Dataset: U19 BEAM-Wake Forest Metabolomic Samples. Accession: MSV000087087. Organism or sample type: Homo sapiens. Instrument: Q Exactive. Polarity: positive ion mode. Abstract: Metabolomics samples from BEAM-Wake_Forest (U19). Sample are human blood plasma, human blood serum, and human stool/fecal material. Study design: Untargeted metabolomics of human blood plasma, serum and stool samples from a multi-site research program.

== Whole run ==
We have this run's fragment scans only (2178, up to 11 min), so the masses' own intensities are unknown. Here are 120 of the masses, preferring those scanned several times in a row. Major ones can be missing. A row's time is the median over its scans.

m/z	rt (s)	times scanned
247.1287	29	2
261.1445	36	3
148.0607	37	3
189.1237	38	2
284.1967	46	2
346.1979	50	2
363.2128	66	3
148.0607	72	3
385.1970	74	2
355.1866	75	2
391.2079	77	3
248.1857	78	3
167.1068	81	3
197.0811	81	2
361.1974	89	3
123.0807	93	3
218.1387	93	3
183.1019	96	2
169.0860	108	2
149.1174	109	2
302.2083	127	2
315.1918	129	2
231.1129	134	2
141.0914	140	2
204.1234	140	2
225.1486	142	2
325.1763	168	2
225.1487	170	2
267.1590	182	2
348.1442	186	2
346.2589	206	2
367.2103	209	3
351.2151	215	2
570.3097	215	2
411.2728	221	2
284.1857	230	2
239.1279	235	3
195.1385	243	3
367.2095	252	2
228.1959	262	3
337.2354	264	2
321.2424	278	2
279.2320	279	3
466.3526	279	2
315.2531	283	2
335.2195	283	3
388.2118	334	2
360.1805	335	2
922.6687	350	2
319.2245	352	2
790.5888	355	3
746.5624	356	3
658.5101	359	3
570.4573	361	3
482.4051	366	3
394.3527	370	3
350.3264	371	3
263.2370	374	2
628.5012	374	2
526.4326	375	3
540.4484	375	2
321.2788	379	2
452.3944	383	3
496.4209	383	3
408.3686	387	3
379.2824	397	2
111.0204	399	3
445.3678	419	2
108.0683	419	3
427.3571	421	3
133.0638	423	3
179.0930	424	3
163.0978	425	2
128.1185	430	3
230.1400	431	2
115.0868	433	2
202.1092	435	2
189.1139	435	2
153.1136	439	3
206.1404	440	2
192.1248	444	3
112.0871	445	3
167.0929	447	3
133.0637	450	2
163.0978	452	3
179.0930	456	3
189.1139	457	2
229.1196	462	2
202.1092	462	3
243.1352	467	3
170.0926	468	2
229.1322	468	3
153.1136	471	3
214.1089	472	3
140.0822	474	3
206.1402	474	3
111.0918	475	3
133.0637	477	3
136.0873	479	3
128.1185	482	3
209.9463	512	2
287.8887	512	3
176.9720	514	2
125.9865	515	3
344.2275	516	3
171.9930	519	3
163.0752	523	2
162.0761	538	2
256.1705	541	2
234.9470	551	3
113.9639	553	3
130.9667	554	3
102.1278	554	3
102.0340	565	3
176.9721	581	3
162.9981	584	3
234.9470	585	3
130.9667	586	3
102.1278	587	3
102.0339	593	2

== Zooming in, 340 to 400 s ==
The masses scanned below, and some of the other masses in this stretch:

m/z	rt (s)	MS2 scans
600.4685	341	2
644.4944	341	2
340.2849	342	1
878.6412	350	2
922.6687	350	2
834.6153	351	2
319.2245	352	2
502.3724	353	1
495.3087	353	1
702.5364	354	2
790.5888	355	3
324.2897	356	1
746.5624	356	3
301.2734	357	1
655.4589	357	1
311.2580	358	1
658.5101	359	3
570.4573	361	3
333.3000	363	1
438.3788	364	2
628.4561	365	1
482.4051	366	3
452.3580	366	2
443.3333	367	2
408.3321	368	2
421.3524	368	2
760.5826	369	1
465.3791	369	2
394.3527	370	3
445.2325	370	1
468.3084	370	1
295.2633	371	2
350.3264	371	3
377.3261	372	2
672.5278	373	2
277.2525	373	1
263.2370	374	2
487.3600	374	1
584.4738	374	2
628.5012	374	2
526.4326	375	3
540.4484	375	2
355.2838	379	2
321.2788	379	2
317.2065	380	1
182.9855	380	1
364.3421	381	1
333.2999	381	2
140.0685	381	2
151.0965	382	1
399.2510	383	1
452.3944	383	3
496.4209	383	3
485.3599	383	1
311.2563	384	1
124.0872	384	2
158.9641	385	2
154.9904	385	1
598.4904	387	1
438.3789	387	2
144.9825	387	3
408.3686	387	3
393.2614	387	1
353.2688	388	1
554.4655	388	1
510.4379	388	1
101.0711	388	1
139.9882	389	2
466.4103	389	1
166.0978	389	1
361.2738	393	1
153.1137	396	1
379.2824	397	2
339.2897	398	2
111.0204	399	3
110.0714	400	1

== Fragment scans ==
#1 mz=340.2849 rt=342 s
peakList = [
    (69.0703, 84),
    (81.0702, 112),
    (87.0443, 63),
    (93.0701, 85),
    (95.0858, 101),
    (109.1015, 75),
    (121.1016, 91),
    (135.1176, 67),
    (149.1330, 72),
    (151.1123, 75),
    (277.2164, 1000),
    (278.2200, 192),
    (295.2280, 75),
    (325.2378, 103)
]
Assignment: Likely formula C20H34O3 ([M+NH4]+, ion C20H38NO3+).
Peaks: 69.0703 C5H9+ | 81.0702 C6H9+ | 87.0443 C4H7O2+ | 93.0701 C7H9+ | 95.0858 C7H11+ | 109.1015 C8H13+ | 121.1016 C9H13+ | 135.1176 C10H15+ | 149.1330 C11H17+ | 151.1123 C10H15O+ | 277.2164 C18H29O2+ | 295.2280 C18H31O3+

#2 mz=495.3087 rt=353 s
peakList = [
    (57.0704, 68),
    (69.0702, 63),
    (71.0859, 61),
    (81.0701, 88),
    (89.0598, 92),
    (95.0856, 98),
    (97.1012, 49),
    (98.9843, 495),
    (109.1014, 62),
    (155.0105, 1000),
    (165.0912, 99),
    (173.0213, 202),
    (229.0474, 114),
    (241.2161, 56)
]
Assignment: Likely formula C24H47O8P ([M+H]+, ion C24H48O8P+). Class: Glycerophospholipids.
Peaks: 57.0704 C4H9+ | 69.0702 C5H9+ | 71.0859 C5H11+ | 81.0701 C6H9+ | 89.0598 C4H9O2+ | 95.0856 C7H11+ | 97.1012 C7H13+ | 98.9843 H4O4P+ | 109.1014 C8H13+ | 155.0105 C3H8O5P+ | 165.0912 C10H13O2+ | 173.0213 C3H10O6P+ | 229.0474 C6H14O7P+ | 241.2161 C15H29O2+

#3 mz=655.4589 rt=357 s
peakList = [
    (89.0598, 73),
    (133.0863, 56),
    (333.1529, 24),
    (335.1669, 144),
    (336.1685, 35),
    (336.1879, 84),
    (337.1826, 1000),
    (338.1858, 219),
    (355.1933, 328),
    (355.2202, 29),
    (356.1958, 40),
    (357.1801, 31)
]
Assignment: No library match. Formula: undetermined. By mass alone: 133.0863 C6H13O3+, 89.0598 C4H9O2+.

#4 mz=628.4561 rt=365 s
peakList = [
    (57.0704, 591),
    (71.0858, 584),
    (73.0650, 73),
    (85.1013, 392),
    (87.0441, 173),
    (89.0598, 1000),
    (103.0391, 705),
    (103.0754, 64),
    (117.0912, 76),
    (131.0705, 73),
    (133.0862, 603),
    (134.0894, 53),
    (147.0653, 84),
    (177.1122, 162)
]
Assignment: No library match. Formula: undetermined. By mass alone: 147.0653 C6H11O4+, 133.0862 C6H13O3+, 131.0705 C6H11O3+, 117.0912 C6H13O2+, 103.0754 C5H11O2+, 103.0391 C4H7O3+, 89.0598 C4H9O2+, 87.0441 C4H7O2+, 85.1013 C6H13+, 73.0650 C4H9O+, 71.0858 C5H11+, 57.0704 C4H9+. Possible markers: 133.0862 (polyethylene glycol unit), 89.0598 (polyethylene glycol unit).

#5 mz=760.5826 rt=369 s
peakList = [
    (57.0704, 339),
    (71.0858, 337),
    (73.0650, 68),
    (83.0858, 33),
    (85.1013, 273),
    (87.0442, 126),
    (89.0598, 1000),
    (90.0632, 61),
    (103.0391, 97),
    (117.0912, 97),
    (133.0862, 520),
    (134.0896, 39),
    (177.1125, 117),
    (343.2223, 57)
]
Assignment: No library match. Formula: undetermined. By mass alone: 133.0862 C6H13O3+, 117.0912 C6H13O2+, 103.0391 C4H7O3+, 89.0598 C4H9O2+, 87.0442 C4H7O2+, 85.1013 C6H13+, 73.0650 C4H9O+, 71.0858 C5H11+, 57.0704 C4H9+. Possible markers: 133.0862 (polyethylene glycol unit), 89.0598 (polyethylene glycol unit).

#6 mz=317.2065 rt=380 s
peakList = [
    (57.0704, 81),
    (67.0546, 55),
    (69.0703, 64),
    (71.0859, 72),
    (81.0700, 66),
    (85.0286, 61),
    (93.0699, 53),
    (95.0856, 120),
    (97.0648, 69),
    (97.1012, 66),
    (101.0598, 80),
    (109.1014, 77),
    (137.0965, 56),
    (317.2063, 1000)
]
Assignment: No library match. Ranked ion formulas (unconfirmed): C15H29N2O5+, score 0.20. By mass alone: 137.0965 C9H13O+, 109.1014 C8H13+, 101.0598 C5H9O2+, 97.1012 C7H13+, 97.0648 C6H9O+, 95.0856 C7H11+, 93.0699 C7H9+, 85.0286 C4H5O2+, 81.0700 C6H9+, 71.0859 C5H11+, 69.0703 C5H9+, 67.0546 C5H7+, 57.0704 C4H9+.

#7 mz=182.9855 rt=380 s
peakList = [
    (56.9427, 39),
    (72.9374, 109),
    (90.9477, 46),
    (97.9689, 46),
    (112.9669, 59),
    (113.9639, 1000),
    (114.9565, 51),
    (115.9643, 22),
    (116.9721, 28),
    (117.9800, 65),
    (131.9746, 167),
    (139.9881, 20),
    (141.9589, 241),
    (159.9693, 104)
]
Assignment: Likely inorganic or metal-containing ion.

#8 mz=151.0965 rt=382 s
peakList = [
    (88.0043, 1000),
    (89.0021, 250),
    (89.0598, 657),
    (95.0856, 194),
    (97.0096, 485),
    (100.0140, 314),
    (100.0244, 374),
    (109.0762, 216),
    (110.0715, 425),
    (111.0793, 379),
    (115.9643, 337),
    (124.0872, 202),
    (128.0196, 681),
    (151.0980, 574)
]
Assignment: The ion is C6H15O4+. This scan alone may not settle the call. Much of the strong signal is not assigned to this ion.

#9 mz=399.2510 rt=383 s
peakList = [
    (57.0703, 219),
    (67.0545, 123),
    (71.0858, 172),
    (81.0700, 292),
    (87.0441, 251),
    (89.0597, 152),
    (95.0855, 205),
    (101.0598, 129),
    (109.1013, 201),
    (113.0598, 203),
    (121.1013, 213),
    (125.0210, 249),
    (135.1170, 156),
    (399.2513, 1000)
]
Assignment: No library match. Formula: undetermined. By mass alone: 135.1170 C10H15+, 121.1013 C9H13+, 113.0598 C6H9O2+, 109.1013 C8H13+, 101.0598 C5H9O2+, 95.0855 C7H11+, 89.0597 C4H9O2+, 87.0441 C4H7O2+, 81.0700 C6H9+, 71.0858 C5H11+, 67.0545 C5H7+, 57.0703 C4H9+. Possible markers: 89.0597 (polyethylene glycol unit).

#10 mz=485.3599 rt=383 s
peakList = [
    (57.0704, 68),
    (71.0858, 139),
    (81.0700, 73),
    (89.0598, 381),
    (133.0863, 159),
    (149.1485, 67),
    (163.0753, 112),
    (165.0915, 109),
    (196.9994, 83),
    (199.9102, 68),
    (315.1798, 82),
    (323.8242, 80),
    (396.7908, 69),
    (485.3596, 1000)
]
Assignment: Likely formula C29H50O4 ([M+Na]+, ion C29H50NaO4+). Class: Prenol lipids. This ion alone may not settle the call.
Peaks: 57.0704 C4H9+ | 71.0858 C5H11+ | 81.0700 C6H9+ | 163.0753 C10H11O2+ | 165.0915 C10H13O2+ | 485.3596 C29H50NaO4+ (precursor)

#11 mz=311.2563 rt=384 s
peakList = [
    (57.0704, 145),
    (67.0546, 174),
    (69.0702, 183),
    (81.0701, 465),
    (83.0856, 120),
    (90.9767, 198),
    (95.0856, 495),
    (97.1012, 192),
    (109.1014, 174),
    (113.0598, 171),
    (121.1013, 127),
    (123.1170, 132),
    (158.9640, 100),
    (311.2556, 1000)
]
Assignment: Likely formula C17H36O3 ([M+Na]+, ion C17H36NaO3+). This ion alone may not settle the call.
Peaks: 57.0704 C4H9+ | 67.0546 C5H7+ | 69.0702 C5H9+ | 81.0701 C6H9+ | 83.0856 C6H11+ | 95.0856 C7H11+ | 97.1012 C7H13+ | 109.1014 C8H13+ | 121.1013 C9H13+ | 123.1170 C9H15+ | 311.2556 C17H36NaO3+ (precursor)

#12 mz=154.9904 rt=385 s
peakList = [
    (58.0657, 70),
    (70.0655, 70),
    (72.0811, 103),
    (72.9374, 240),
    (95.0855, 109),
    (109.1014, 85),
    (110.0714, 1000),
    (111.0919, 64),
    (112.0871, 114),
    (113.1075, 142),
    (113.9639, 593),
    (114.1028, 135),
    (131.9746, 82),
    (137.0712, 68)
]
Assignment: Likely iron adduct ion: FeC4H7N2O+. This scan alone may not settle the call.

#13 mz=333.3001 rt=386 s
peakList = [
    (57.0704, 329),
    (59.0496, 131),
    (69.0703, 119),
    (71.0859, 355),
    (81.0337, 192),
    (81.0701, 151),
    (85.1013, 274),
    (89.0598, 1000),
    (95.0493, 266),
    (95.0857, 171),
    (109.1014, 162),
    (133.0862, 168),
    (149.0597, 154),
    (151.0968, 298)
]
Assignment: Ion formula probably C19H41O4+.
Peaks: 57.0704 C4H9+ | 59.0496 C3H7O+ | 69.0703 C5H9+ | 71.0859 C5H11+ | 81.0337 C5H5O+ | 81.0701 C6H9+ | 85.1013 C6H13+ | 95.0493 C6H7O+ | 95.0857 C7H11+ | 109.1014 C8H13+ | 151.0968 C6H15O4+

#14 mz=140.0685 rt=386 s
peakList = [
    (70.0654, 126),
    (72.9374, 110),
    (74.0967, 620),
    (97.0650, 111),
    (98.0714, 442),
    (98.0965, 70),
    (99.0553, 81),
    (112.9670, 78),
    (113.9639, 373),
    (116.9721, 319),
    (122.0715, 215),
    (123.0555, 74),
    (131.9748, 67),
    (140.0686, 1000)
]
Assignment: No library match. Formula: undetermined. By mass alone: 99.0553 C4H7N2O+, 98.0714 C4H8N3+, 70.0654 C4H8N+. Possible markers: 70.0654 (proline immonium).

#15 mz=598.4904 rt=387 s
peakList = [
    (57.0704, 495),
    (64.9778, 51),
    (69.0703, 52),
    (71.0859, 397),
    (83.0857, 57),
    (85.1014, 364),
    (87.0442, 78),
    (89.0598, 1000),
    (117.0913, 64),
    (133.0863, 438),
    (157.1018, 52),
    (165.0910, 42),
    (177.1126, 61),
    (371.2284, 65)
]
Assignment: [M+NH4]+ of C31H64O9; a weak lead is CCCCCCCCCCCCCCCOCCOCCOCCOCCOCCOCCOCCOCCO or something close to it. Class: Organooxygen compounds.
Peaks: 57.0704 C4H9+ | 69.0703 C5H9+ | 71.0859 C5H11+ | 83.0857 C6H11+ | 85.1014 C6H13+ | 87.0442 C4H7O2+ | 117.0913 C6H13O2+ | 157.1018 C12H13+ | 165.0910 C10H13O2+ | 371.2284 C16H35O9+

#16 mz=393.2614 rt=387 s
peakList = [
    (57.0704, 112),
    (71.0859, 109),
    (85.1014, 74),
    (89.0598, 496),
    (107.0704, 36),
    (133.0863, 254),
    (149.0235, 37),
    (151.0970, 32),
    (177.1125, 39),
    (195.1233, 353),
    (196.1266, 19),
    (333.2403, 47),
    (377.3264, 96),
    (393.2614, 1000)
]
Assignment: Likely formula C21H38O5 ([M+Na]+, ion C21H38NaO5+).
Peaks: 57.0704 C4H9+ | 71.0859 C5H11+ | 85.1014 C6H13+ | 107.0704 C4H11O3+ | 151.0970 C6H15O4+ | 195.1233 C8H19O5+ | 333.2403 C19H34NaO3+ | 393.2614 C21H38NaO5+ (precursor)

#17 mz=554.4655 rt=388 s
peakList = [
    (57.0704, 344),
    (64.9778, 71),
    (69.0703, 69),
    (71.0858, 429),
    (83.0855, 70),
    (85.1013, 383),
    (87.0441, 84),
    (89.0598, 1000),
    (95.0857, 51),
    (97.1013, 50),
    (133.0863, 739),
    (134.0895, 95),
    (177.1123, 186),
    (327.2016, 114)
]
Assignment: [M+NH4]+ of C29H60O8; a weak lead is CCCCCCCCCCCCCCCOCCOCCOCCOCCOCCOCCOCCO or something close to it. Class: Organooxygen compounds.
Peaks: 57.0704 C4H9+ | 69.0703 C5H9+ | 71.0858 C5H11+ | 83.0855 C6H11+ | 85.1013 C6H13+ | 87.0441 C4H7O2+ | 95.0857 C7H11+ | 97.1013 C7H13+ | 327.2016 C14H31O8+

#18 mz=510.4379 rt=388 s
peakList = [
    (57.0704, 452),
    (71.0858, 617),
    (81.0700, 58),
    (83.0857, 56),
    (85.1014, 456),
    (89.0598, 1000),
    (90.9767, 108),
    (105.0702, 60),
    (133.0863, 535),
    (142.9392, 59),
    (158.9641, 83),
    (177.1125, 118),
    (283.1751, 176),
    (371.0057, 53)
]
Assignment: [M+NH4]+ of C27H56O7; a weak lead is CCCCCCCCCCCCCCCOCCOCCOCCOCCOCCOCCO or something close to it.
Peaks: 57.0704 C4H9+ | 71.0858 C5H11+ | 81.0700 C6H9+ | 83.0857 C6H11+ | 85.1014 C6H13+ | 105.0702 C8H9+ | 283.1751 C12H27O7+

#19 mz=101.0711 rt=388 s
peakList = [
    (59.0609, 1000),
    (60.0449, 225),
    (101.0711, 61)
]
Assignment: Likely formula C4H8N2O ([M+H]+, ion C4H9N2O+).
Peaks: 59.0609 C2H7N2+ | 60.0449 C2H6NO+ | 101.0711 C4H9N2O+ (precursor)
Structure candidates for C4H8N2O [M+H]+, most likely first: 0.19 N-(1-aminoethenyl)acetamide, C=C(N)NC(C)=O | 0.07 N-(methyliminomethyl)acetamide, CN=CNC(C)=O | 0.74 not listed

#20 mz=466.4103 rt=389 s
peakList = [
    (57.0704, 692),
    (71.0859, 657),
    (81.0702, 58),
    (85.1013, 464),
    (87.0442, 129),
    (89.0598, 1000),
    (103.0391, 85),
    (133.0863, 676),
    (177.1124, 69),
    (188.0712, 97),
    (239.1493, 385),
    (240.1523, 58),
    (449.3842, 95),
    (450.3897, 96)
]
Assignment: [M+NH4]+ of C25H52O6; a weak lead is CCCCCCCCCCCCCCCOCCOCCOCCOCCOCCO or something close to it. Class: Organooxygen compounds.
Peaks: 57.0704 C4H9+ | 71.0859 C5H11+ | 81.0702 C6H9+ | 85.1013 C6H13+ | 87.0442 C4H7O2+ | 103.0391 C4H7O3+ | 239.1493 C10H23O6+ | 449.3842 C25H53O6+

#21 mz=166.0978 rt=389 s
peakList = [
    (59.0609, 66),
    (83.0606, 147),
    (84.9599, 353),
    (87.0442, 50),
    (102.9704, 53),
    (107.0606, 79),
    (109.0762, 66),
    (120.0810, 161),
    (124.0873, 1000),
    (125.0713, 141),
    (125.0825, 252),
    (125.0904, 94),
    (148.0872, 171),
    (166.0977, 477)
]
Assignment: Likely formula C8H11N3O ([M+H]+, ion C8H12N3O+).
Peaks: 59.0609 C2H7N2+ | 83.0606 C4H7N2+ | 107.0606 C6H7N2+ | 109.0762 C6H9N2+ | 124.0873 C6H10N3+ | 125.0713 C6H9N2O+ | 148.0872 C8H10N3+ | 166.0977 C8H12N3O+ (precursor)
Structure candidates for C8H11N3O [M+H]+, most likely first: 0.09 N-(2,5-dimethylpyrimidin-4-yl)acetamide, CC(=O)Nc1nc(C)ncc1C (in silico) | 0.04 CC(=O)Nc1cnc(C)nc1C (in silico) | 0.04 CC(=O)Nc1nc(C)cnc1C (in silico) | 0.83 not listed

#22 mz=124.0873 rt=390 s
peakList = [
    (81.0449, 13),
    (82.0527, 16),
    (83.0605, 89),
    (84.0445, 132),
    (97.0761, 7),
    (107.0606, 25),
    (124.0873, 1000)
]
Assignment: The ion is C6H10N3+.

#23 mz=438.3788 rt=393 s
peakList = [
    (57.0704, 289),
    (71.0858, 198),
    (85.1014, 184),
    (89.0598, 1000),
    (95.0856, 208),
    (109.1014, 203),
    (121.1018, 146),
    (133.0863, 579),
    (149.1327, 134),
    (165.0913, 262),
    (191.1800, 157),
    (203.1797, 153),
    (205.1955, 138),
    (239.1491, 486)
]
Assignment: Ion formula probably C23H52NO6+.
Peaks: 57.0704 C4H9+ | 71.0858 C5H11+ | 85.1014 C6H13+ | 95.0856 C7H11+ | 109.1014 C8H13+ | 121.1018 C9H13+ | 149.1327 C11H17+ | 165.0913 C10H13O2+ | 191.1800 C14H23+ | 203.1797 C15H23+ | 205.1955 C15H25+ | 239.1491 C10H23O6+
Structure candidates for C23H48O6 [M+NH4]+, most likely first: 0.38 2-[2-[2-[2-(2-tridecoxyethoxy)ethoxy]ethoxy]ethoxy]ethanol, CCCCCCCCCCCCCOCCOCCOCCOCCOCCO | 0.03 CCCCCCCC(CCCCC)OCCOCCOCCOCCOCCO | 0.59 not listed

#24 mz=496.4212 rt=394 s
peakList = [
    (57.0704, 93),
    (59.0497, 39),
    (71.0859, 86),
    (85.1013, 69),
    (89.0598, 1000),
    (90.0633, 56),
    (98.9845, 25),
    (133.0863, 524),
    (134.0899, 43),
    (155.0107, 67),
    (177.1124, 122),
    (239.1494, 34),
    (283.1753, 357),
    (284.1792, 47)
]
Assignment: Likely formula C26H54O7 ([M+NH4]+, ion C26H58NO7+).
Peaks: 57.0704 C4H9+ | 71.0859 C5H11+ | 85.1013 C6H13+ | 283.1753 C12H27O7+

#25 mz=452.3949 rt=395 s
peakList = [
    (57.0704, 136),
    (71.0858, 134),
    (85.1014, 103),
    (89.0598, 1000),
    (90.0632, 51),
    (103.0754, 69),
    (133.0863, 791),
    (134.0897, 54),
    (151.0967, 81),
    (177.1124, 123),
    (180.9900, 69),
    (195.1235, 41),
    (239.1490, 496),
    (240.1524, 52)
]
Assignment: Likely CCCCCCCCCCCCCCOCCOCCOCCOCCOCCO or a close isomer (C24H50O6, [M+NH4]+).
Peaks: 57.0704 C4H9+ | 71.0858 C5H11+ | 85.1014 C6H13+ | 103.0754 C5H11O2+ | 151.0967 C6H15O4+ | 195.1235 C8H19O5+ | 239.1490 C10H23O6+

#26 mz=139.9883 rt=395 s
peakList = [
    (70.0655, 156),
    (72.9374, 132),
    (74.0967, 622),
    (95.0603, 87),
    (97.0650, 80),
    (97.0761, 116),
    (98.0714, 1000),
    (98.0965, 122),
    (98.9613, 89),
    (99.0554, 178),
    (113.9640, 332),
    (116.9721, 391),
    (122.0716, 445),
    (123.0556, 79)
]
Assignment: Likely inorganic or metal-containing ion. This scan alone may not settle the call.

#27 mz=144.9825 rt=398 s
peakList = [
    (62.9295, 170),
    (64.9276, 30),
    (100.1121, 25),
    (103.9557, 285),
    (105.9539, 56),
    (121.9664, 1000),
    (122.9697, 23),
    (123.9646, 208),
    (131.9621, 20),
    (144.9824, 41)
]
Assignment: Likely inorganic or metal-containing ion.

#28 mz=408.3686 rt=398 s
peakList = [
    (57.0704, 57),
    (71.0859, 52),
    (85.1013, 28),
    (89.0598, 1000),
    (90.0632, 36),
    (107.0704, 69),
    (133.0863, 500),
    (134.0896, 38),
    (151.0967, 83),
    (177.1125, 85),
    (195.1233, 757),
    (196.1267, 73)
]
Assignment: [M+NH4]+ of C22H46O5; a weak lead is 2-[2-[2-(2-tetradecoxyethoxy)ethoxy]ethoxy]ethanol, CCCCCCCCCCCCCCOCCOCCOCCOCCO or something close to it. Class: Organooxygen compounds.
Peaks: 57.0704 C4H9+ | 71.0859 C5H11+ | 107.0704 C4H11O3+ | 151.0967 C6H15O4+ | 195.1233 C8H19O5+

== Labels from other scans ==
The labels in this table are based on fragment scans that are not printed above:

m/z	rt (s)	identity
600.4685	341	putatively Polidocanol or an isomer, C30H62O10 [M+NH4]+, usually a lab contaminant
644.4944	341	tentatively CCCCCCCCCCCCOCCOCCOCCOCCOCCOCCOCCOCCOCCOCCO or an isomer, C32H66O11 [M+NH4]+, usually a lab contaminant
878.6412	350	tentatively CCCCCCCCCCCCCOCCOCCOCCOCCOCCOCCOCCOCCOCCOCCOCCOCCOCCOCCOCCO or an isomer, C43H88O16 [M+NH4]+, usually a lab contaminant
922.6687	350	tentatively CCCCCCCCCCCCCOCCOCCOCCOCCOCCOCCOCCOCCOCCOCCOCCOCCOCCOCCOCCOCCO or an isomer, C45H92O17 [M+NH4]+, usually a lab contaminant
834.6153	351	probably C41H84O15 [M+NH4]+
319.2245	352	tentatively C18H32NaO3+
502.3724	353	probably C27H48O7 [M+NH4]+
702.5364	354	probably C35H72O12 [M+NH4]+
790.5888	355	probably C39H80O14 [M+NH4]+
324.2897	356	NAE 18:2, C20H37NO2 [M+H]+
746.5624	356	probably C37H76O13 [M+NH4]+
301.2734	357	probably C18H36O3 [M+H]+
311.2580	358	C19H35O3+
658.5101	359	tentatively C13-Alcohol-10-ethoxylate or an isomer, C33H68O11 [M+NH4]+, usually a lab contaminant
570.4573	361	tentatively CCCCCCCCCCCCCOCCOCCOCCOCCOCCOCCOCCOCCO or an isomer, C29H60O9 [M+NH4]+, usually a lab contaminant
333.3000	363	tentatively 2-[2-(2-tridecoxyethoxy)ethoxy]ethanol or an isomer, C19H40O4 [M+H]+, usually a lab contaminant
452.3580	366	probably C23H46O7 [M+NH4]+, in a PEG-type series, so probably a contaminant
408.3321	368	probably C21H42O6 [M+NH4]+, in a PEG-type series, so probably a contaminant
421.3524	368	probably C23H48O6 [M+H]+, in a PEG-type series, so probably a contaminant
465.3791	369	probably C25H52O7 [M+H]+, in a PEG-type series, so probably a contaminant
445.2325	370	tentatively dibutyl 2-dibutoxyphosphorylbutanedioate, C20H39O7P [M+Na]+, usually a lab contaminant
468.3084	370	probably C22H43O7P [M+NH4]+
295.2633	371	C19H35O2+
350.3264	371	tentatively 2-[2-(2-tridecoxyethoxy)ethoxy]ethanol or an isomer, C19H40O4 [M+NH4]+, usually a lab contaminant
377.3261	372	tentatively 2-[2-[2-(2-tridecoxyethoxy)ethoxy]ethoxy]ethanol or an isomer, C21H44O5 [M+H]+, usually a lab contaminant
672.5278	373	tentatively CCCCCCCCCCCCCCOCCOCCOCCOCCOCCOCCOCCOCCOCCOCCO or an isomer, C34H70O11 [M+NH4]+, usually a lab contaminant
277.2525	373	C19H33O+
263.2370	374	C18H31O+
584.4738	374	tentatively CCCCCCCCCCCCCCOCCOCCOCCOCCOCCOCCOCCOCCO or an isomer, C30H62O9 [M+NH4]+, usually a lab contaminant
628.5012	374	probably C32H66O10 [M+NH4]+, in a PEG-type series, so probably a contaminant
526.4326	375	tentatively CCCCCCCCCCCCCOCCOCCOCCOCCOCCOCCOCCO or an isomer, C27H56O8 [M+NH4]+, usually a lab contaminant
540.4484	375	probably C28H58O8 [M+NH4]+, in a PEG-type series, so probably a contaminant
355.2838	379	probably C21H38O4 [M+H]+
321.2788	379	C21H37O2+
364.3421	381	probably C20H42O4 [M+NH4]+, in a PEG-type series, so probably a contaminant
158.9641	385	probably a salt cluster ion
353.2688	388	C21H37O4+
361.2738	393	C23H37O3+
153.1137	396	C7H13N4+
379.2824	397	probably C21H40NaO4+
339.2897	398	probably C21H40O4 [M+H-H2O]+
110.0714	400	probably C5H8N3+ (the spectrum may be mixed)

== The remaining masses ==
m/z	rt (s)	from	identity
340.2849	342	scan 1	probably C20H34O3 [M+NH4]+
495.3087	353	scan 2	probably C24H47O8P [M+H]+
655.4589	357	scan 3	unlabelled
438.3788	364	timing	probably [M+NH4]+ of the molecule that gives 421.3524 (C23H48O6), in a PEG-type series, so probably a contaminant
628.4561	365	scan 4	unlabelled
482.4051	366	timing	probably [M+NH4]+ of the molecule that gives 465.3791 (C25H52O7), in a PEG-type series, so probably a contaminant
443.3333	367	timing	probably [M+Na]+ of the molecule that gives 421.3524 (C23H48O6), in a PEG-type series, so probably a contaminant
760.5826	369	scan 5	unlabelled
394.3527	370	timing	probably [M+NH4]+ of the molecule that gives 377.3261 (C21H44O5), usually a lab contaminant
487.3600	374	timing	probably [M+Na]+ of the molecule that gives 465.3791 (C25H52O7), in a PEG-type series, so probably a contaminant
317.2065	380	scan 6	unlabelled
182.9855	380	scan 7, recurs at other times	probably an inorganic or metal-containing ion (perhaps background, or a peak's tail)
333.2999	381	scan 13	tentatively C19H41O4+, in a PEG-type series, so probably a contaminant
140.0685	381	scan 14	unlabelled
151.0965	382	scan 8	probably C6H15O4+ (the spectrum may be mixed)
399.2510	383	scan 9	unlabelled
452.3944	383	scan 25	likely CCCCCCCCCCCCCCOCCOCCOCCOCCOCCO or an isomer, C24H50O6 [M+NH4]+, usually a lab contaminant
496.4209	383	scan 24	probably C26H54O7 [M+NH4]+, in a PEG-type series, so probably a contaminant
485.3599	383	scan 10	probably C29H50O4 [M+Na]+
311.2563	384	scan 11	probably C17H36O3 [M+Na]+
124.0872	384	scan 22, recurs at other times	probably C6H10N3+ (perhaps background, or a peak's tail)
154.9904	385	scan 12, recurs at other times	probably an iron adduct ion (perhaps background, or a peak's tail)
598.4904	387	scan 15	tentatively CCCCCCCCCCCCCCCOCCOCCOCCOCCOCCOCCOCCOCCO or an isomer, C31H64O9 [M+NH4]+, usually a lab contaminant
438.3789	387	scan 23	tentatively C23H52NO6+, in a PEG-type series, so probably a contaminant
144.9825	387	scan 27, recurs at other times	probably an inorganic or metal-containing ion (perhaps background, or a peak's tail)
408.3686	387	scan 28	tentatively 2-[2-[2-(2-tetradecoxyethoxy)ethoxy]ethoxy]ethanol or an isomer, C22H46O5 [M+NH4]+, usually a lab contaminant
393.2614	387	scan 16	probably C21H38O5 [M+Na]+
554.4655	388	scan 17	tentatively CCCCCCCCCCCCCCCOCCOCCOCCOCCOCCOCCOCCO or an isomer, C29H60O8 [M+NH4]+, usually a lab contaminant
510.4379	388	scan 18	tentatively CCCCCCCCCCCCCCCOCCOCCOCCOCCOCCOCCO or an isomer, C27H56O7 [M+NH4]+, usually a lab contaminant
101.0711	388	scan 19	probably C4H8N2O [M+H]+
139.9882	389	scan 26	probably an inorganic or metal-containing ion
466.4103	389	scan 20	tentatively CCCCCCCCCCCCCCCOCCOCCOCCOCCOCCO or an isomer, C25H52O6 [M+NH4]+, usually a lab contaminant
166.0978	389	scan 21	probably C8H11N3O [M+H]+
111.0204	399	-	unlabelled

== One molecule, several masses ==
- At 368 s, 3 masses probably come from one molecule, C23H48O6, in a PEG-type series, so probably a contaminant: 421.3524 [M+H]+, 443.3333 [M+Na]+ and 438.3788 [M+NH4]+.
- At 369 s, 3 masses probably come from one molecule, C25H52O7, in a PEG-type series, so probably a contaminant: 465.3791 [M+H]+, 487.3600 [M+Na]+ and 482.4051 [M+NH4]+.
- At 372 s, 2 masses probably come from one molecule, tentatively 2-[2-[2-(2-tridecoxyethoxy)ethoxy]ethoxy]ethanol or an isomer (C21H44O5), usually a lab contaminant: 377.3261 [M+H]+ and 394.3527 [M+NH4]+.